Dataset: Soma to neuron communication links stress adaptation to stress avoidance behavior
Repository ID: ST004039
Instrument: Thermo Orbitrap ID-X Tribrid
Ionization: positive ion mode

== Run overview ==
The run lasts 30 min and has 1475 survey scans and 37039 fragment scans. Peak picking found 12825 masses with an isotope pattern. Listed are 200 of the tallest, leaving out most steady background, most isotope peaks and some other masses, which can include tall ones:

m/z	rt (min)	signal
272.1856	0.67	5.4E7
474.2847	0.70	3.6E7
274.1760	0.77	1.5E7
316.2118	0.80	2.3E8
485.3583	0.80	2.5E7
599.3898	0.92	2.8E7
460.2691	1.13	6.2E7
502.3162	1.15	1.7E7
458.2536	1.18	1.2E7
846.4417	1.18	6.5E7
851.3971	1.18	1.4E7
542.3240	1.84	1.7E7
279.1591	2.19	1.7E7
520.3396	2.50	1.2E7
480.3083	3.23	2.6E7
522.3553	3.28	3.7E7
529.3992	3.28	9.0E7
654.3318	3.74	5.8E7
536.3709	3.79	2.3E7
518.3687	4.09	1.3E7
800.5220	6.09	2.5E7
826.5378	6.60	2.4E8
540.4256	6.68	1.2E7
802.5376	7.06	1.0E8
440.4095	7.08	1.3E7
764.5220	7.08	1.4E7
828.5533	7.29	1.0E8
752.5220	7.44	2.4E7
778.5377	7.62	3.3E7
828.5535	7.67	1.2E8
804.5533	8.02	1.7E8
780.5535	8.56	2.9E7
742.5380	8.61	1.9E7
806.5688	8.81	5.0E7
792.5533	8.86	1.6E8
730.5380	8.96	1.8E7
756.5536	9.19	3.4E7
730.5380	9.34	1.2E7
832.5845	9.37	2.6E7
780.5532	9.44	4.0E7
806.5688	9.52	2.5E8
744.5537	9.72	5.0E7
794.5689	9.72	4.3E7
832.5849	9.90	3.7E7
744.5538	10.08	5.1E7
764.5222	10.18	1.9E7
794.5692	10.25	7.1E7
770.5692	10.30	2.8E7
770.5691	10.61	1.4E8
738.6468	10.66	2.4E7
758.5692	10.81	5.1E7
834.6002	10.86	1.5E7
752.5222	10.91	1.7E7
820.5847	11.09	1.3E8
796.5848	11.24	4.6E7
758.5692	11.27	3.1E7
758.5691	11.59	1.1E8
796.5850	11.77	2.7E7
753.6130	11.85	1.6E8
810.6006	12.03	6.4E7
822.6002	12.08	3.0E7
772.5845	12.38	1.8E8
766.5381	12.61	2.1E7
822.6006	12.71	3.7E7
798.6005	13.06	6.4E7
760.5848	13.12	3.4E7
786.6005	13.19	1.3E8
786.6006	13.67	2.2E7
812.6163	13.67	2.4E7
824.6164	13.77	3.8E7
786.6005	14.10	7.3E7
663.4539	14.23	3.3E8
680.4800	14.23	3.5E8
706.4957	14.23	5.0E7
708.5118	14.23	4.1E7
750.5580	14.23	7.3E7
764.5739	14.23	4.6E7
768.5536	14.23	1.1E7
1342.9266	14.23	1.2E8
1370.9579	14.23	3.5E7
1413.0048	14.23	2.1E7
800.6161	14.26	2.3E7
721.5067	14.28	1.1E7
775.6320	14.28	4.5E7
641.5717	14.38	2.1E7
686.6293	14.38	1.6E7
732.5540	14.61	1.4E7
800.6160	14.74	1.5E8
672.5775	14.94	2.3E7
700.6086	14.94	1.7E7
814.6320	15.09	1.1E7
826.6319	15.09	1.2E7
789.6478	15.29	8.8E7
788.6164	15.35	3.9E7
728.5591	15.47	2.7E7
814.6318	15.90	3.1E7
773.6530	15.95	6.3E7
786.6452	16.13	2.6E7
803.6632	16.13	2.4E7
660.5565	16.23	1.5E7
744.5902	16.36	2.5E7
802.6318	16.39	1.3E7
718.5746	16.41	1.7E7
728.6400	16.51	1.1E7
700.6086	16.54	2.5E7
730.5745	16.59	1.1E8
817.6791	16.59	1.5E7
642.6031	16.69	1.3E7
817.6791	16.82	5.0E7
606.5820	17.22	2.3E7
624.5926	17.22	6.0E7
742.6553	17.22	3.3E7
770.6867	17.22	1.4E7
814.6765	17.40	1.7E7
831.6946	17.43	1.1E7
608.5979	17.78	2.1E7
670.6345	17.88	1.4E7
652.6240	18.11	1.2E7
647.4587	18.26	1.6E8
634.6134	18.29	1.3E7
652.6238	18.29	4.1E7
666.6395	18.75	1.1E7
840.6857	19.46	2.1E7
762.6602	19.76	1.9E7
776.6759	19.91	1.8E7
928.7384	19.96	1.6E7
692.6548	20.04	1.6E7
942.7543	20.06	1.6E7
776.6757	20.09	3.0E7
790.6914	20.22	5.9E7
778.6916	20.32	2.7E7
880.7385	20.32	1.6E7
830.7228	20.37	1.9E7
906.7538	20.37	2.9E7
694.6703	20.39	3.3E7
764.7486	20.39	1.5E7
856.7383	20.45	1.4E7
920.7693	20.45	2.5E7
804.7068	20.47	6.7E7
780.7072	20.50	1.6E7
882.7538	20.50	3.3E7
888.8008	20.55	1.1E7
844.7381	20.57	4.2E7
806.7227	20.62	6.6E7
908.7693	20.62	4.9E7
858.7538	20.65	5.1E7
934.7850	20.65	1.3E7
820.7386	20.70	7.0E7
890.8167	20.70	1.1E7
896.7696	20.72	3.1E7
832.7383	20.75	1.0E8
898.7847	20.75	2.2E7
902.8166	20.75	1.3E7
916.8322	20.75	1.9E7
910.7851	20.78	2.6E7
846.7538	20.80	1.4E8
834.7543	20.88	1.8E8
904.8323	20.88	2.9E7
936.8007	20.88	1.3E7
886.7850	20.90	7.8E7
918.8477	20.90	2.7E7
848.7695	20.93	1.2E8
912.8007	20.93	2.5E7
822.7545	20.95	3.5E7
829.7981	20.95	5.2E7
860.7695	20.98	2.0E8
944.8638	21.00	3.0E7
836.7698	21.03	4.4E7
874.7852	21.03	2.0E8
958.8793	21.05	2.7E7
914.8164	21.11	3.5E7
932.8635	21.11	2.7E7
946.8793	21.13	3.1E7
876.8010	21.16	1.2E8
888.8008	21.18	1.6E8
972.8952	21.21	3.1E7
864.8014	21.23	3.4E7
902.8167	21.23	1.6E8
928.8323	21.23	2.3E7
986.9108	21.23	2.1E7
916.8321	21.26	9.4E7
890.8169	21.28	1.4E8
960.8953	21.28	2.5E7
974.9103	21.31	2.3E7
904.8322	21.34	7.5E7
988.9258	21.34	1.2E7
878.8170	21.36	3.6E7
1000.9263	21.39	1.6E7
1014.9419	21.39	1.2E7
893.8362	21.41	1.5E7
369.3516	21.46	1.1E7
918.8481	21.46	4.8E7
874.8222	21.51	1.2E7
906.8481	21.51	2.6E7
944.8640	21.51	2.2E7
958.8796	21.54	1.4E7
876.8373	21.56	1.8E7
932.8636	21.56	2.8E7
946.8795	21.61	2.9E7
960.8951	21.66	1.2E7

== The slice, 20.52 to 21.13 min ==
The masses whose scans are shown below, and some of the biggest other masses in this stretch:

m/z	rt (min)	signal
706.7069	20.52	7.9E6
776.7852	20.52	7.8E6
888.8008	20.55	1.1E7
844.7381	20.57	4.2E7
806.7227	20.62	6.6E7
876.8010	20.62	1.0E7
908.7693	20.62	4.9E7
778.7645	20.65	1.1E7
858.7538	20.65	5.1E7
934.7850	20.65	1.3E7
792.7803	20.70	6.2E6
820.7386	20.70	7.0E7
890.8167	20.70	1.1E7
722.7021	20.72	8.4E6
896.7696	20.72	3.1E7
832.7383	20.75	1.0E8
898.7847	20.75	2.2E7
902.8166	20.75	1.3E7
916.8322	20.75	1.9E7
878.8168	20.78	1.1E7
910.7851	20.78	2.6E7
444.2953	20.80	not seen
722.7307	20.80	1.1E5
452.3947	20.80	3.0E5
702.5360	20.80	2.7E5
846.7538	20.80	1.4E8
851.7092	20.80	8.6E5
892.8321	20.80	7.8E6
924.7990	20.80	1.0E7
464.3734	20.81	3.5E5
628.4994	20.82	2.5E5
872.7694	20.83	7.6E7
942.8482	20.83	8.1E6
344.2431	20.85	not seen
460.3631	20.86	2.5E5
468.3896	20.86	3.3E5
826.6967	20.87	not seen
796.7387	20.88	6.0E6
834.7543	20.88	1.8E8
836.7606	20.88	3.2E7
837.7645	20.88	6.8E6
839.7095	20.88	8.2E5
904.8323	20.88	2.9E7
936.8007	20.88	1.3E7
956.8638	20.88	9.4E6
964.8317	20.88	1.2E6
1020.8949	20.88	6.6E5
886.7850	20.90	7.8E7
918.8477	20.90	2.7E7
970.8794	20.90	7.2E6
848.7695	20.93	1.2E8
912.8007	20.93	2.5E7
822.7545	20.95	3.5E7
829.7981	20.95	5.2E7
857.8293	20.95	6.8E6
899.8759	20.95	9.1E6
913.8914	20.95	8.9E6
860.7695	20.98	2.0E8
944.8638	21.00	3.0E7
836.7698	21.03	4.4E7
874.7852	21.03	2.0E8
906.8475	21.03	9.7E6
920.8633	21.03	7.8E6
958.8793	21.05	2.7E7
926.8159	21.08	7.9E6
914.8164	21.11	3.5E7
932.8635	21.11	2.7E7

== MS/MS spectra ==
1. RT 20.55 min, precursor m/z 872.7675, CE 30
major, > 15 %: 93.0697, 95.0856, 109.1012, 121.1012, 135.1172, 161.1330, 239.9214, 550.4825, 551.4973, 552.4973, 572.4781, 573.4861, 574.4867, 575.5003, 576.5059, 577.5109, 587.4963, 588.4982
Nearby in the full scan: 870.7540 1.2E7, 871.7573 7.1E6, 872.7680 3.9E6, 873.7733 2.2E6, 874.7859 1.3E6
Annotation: The ion is C55H102NO6+. A better scan would help confirm this.
Peak assignments: 588.4982 C37H66NO4+; 573.4861 C37H65O4+; 572.4781 C37H64O4+•; 552.4973 C34H66NO4+; 550.4825 C34H64NO4+; 161.1330 C12H17+; 135.1172 C10H15+; 121.1012 C9H13+; 109.1012 C8H13+; 95.0856 C7H11+; 93.0697 C7H9+

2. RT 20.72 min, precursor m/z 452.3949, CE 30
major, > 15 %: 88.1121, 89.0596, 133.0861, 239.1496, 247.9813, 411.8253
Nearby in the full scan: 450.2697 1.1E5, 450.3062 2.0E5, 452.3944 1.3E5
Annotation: Ion formula probably C24H54NO6+.

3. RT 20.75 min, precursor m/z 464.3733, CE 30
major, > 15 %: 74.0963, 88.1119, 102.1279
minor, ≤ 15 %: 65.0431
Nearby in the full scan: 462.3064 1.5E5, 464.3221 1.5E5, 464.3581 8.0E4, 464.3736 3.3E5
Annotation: The ion is C28H50NO4+.
Peak assignments: 102.1279 C6H16N+; 88.1119 C5H14N+; 74.0963 C4H12N+

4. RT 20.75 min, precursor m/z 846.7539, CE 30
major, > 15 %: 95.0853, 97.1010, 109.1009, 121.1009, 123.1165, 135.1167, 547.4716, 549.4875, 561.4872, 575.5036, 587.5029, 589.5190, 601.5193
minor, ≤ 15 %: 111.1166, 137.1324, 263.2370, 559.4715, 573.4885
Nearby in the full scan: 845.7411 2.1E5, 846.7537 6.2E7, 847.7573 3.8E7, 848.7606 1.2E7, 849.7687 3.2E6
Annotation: Lipid: TG 50:3 (C53H96O6, [M+NH4]+). Sum composition; the individual chains are not resolved.
Peak assignments: 601.5193 C39H69O4+; 589.5190 C38H69O4+; 587.5029 C38H67O4+; 575.5036 C37H67O4+; 573.4885 C37H65O4+; 561.4872 C36H65O4+; 559.4715 C36H63O4+; 549.4875 C35H65O4+; 547.4716 C35H63O4+; 263.2370 C18H31O+; 137.1324 C10H17+; 135.1167 C10H15+; 123.1165 C9H15+; 121.1009 C9H13+; 111.1166 C8H15+; 109.1009 C8H13+; 97.1010 C7H13+; 95.0853 C7H11+

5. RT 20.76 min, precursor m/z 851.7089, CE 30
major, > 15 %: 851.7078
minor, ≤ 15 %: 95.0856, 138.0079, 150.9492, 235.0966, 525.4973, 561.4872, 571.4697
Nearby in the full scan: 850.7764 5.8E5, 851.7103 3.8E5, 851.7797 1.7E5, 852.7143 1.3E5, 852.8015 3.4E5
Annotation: Comes out with scan 4, and together they fit one molecule, C53H96O6, as [M+NH4]+ there and [M+Na]+ here. So this ion is probably C53H96NaO6+.
Peak assignments: 851.7078 precursor; 561.4872 C36H65O4+; 235.0966 C13H15O4+; 95.0856 C7H11+

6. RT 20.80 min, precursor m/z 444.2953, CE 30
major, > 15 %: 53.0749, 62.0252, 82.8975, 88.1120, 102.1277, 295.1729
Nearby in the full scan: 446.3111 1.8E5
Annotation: Small ions: 102.1277 C6H16N+, 88.1120 C5H14N+.

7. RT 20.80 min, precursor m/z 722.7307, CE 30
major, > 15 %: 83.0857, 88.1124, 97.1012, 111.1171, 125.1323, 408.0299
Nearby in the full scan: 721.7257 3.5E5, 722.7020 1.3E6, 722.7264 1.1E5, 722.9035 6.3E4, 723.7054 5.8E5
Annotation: Small ions: 125.1323 C9H17+, 111.1171 C8H15+, 97.1012 C7H13+, 83.0857 C6H11+. The spectrum may be mixed.

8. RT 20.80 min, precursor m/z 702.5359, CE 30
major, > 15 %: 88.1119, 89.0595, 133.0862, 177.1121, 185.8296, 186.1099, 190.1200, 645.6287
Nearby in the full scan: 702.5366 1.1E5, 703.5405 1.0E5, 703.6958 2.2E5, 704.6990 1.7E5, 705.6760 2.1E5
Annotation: Small ions: 89.0595 C4H9O2+, 88.1119 C5H14N+.

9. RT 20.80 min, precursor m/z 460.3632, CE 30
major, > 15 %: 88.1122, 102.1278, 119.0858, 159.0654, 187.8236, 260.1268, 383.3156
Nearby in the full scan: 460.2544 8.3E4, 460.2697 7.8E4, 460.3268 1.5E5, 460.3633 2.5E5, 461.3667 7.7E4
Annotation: The ion is C25H50NO6+.
Peak assignments: 383.3156 C23H43O4+; 159.0654 C7H11O4+; 119.0858 C9H11+

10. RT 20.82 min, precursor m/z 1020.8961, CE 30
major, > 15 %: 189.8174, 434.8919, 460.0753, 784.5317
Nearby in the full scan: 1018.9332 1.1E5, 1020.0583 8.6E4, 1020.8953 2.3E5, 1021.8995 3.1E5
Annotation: Ion formula probably C66H118NO6+. Much of the strong signal is not assigned to this ion.

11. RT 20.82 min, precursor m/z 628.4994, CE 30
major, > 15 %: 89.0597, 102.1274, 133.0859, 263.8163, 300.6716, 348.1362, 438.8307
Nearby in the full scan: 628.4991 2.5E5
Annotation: Ion formula probably C32H70NO10+.
Peak assignments: 133.0859 C6H13O3+; 89.0597 C4H9O2+

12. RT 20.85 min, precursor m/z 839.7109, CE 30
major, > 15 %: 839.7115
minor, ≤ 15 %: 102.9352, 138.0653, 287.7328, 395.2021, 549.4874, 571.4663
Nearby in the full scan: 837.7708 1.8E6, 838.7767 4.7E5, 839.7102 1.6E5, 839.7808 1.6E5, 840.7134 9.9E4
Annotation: Ion formula probably C52H96NaO6+. A better scan would help confirm this. The spectrum may be mixed.

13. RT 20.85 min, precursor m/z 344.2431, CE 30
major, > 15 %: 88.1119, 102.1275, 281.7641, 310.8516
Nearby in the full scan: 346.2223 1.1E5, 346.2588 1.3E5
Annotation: Ion formula probably C18H34NO5+.
Peak assignments: 102.1275 C6H16N+; 88.1119 C5H14N+

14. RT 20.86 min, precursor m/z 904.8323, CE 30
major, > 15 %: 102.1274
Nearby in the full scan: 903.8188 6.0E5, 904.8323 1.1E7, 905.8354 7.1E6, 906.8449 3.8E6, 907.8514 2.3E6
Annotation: Ion formula probably C57H110NO6+.

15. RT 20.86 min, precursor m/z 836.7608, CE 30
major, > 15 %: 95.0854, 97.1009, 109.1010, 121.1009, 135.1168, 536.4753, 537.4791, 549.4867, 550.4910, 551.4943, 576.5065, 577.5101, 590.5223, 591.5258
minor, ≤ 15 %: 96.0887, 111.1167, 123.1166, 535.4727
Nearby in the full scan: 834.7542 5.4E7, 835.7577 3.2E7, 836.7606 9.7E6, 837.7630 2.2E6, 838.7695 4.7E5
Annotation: The ion is C52H100NO6+. What was isolated is the M+2 isotope of that ion.

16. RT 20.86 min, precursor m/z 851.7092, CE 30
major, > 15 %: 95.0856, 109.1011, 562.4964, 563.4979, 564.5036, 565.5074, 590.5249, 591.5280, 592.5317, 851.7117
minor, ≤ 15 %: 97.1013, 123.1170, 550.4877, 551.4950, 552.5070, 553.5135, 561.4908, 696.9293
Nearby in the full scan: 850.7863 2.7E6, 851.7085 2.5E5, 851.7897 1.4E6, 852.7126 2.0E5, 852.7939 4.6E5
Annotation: Comes out with scan 4, and together they fit one molecule, C53H96O6, as [M+NH4]+ there and [M+Na]+ here. So this ion is probably C53H96NaO6+.

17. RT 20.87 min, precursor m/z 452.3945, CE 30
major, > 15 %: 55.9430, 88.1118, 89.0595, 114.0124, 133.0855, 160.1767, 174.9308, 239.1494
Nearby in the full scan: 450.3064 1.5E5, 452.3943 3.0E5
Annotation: Ion formula probably C24H54NO6+. Likely class: Organooxygen compounds.
Peak assignments: 239.1494 C10H23O6+

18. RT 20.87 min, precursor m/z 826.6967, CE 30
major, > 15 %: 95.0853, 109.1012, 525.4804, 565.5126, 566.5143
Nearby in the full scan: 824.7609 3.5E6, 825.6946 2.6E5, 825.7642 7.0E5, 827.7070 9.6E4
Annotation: Ion formula probably C51H94NaO6+. What was isolated is the M+1 isotope of that ion.

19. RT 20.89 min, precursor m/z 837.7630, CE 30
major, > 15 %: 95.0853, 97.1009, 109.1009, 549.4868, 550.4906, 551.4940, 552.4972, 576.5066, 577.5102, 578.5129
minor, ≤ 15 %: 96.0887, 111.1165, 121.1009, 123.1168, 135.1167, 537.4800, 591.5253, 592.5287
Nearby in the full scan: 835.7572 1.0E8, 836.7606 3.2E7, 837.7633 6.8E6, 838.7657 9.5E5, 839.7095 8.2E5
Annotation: The ion is C51H101N2O6+. Another ion of the same compound would help confirm this.
Peak assignments: 592.5287 C37H70NO4+; 578.5129 C36H68NO4+; 552.4972 C34H66NO4+; 549.4868 C35H65O4+; 135.1167 C10H15+; 123.1168 C9H15+; 121.1009 C9H13+; 111.1165 C8H15+; 109.1009 C8H13+; 97.1009 C7H13+; 95.0853 C7H11+

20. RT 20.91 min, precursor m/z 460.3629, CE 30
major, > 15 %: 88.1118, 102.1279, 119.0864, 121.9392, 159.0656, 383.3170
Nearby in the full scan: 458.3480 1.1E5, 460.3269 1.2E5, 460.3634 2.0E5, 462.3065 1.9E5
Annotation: The ion is C25H50NO6+.
Peak assignments: 159.0656 C7H11O4+

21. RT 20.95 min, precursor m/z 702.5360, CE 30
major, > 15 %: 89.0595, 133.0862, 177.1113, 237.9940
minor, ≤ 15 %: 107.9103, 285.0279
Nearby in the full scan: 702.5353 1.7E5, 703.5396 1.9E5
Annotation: Small ions: 133.0862 C6H13O3+, 89.0595 C4H9O2+.

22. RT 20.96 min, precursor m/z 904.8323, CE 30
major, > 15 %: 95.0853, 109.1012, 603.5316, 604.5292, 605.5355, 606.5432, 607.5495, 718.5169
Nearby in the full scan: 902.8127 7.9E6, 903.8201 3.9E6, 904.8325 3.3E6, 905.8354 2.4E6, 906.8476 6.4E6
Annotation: The ion is C57H110NO6+.
Peak assignments: 606.5432 C38H72NO4+; 605.5355 C38H71NO4+•; 604.5292 C38H70NO4+; 109.1012 C8H13+; 95.0853 C7H11+

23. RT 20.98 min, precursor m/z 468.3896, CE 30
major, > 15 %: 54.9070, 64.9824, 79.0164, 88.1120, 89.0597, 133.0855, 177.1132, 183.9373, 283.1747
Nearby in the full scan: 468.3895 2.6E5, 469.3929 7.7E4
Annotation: Ion formula probably C24H54NO7+. Likely class: Organooxygen compounds.
Peak assignments: 283.1747 C12H27O7+

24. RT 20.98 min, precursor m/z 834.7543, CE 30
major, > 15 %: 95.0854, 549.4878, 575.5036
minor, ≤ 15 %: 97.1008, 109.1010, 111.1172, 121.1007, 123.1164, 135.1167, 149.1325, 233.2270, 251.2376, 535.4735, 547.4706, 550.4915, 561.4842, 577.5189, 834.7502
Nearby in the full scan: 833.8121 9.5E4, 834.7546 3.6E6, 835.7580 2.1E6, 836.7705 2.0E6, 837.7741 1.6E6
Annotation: [M+NH4]+ of TG 49:2, C52H96O6 (rule-based lipid annotation).
Peak assignments: 834.7502 precursor; 577.5189 C37H69O4+; 575.5036 C37H67O4+; 549.4878 C35H65O4+; 547.4706 C35H63O4+; 233.2270 C17H29+; 149.1325 C11H17+; 135.1167 C10H15+; 123.1164 C9H15+; 121.1007 C9H13+; 111.1172 C8H15+; 109.1010 C8H13+; 97.1008 C7H13+; 95.0854 C7H11+

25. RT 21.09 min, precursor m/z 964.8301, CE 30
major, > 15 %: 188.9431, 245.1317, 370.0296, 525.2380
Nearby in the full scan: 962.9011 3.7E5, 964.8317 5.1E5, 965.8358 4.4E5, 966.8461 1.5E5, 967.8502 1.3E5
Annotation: Ion formula probably C62H110NO6+. A better scan would help confirm this.

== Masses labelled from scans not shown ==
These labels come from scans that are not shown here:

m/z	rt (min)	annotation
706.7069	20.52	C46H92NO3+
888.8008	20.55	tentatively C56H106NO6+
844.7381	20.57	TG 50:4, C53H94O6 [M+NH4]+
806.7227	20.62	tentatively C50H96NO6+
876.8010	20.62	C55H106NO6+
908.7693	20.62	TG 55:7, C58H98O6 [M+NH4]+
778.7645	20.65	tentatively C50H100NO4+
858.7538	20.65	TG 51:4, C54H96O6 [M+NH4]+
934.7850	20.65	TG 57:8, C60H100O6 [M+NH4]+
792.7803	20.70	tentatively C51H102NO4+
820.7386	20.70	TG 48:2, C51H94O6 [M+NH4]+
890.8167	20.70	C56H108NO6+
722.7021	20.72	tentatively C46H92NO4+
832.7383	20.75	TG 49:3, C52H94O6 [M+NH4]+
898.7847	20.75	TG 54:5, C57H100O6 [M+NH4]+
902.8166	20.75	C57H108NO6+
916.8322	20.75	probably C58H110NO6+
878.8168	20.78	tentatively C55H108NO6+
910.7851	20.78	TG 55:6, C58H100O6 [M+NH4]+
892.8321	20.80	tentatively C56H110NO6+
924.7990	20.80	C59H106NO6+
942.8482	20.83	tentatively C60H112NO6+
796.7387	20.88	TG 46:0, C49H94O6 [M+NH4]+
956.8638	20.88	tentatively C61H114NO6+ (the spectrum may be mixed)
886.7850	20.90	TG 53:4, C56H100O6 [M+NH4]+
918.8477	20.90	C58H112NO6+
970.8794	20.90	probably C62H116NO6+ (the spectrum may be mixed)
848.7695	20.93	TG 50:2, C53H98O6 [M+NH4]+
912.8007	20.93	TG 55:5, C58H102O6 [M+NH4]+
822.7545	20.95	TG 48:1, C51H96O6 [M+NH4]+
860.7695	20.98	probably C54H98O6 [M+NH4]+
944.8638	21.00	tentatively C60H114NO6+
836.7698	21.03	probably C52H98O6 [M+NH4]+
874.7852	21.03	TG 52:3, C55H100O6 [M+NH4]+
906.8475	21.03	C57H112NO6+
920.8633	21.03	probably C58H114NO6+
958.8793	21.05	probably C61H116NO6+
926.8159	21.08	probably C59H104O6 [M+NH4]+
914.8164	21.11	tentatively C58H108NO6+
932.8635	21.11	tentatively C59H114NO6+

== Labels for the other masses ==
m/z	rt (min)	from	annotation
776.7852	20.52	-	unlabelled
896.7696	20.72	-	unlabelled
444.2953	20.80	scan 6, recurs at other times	unlabelled (perhaps background, or a peak's tail)
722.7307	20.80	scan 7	unlabelled
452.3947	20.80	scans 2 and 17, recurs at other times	tentatively C24H54NO6+ (perhaps background, or a peak's tail)
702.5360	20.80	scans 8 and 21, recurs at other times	unlabelled (perhaps background, or a peak's tail)
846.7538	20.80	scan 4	TG 50:3, C53H96O6 [M+NH4]+
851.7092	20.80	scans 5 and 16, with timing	probably [M+Na]+ of the molecule that gives 846.7538 (TG 50:3)
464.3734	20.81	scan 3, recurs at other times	C28H50NO4+ (perhaps background, or a peak's tail)
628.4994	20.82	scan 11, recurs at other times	tentatively C32H70NO10+ (perhaps background, or a peak's tail)
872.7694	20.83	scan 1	probably C55H102NO6+
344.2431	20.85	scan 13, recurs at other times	tentatively C18H34NO5+ (not in the survey scan, so doubtful) (perhaps background, or a peak's tail)
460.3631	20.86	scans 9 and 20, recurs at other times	C25H50NO6+ (perhaps background, or a peak's tail)
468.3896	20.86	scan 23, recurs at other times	tentatively C24H54NO7+ (perhaps background, or a peak's tail)
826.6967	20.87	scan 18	perhaps an isotope peak of C51H94NaO6+ (not in the survey scan, so doubtful)
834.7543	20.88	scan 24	TG 49:2, C52H96O6 [M+NH4]+
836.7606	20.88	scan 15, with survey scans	probably an isotope peak of 834.7543
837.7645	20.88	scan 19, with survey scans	probably an isotope peak of 834.7543, and not the ion that its scan alone suggests
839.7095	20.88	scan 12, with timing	probably [M+Na]+ of the molecule that gives 834.7543 (TG 49:2)
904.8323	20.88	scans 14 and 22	tentatively C57H110NO6+
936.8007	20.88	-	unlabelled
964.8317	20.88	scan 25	tentatively C62H110NO6+
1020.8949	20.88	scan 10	tentatively C66H118NO6+ (the spectrum may be mixed)
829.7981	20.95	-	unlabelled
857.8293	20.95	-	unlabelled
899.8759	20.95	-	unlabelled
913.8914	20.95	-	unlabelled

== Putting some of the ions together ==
- At 20.80 min, 2 masses probably come from one molecule, TG 50:3 (C53H96O6): 846.7538 [M+NH4]+ and 851.7092 [M+Na]+.
- At 20.88 min, 2 masses probably come from one molecule, TG 49:2 (C52H96O6): 834.7543 [M+NH4]+ and 839.7095 [M+Na]+.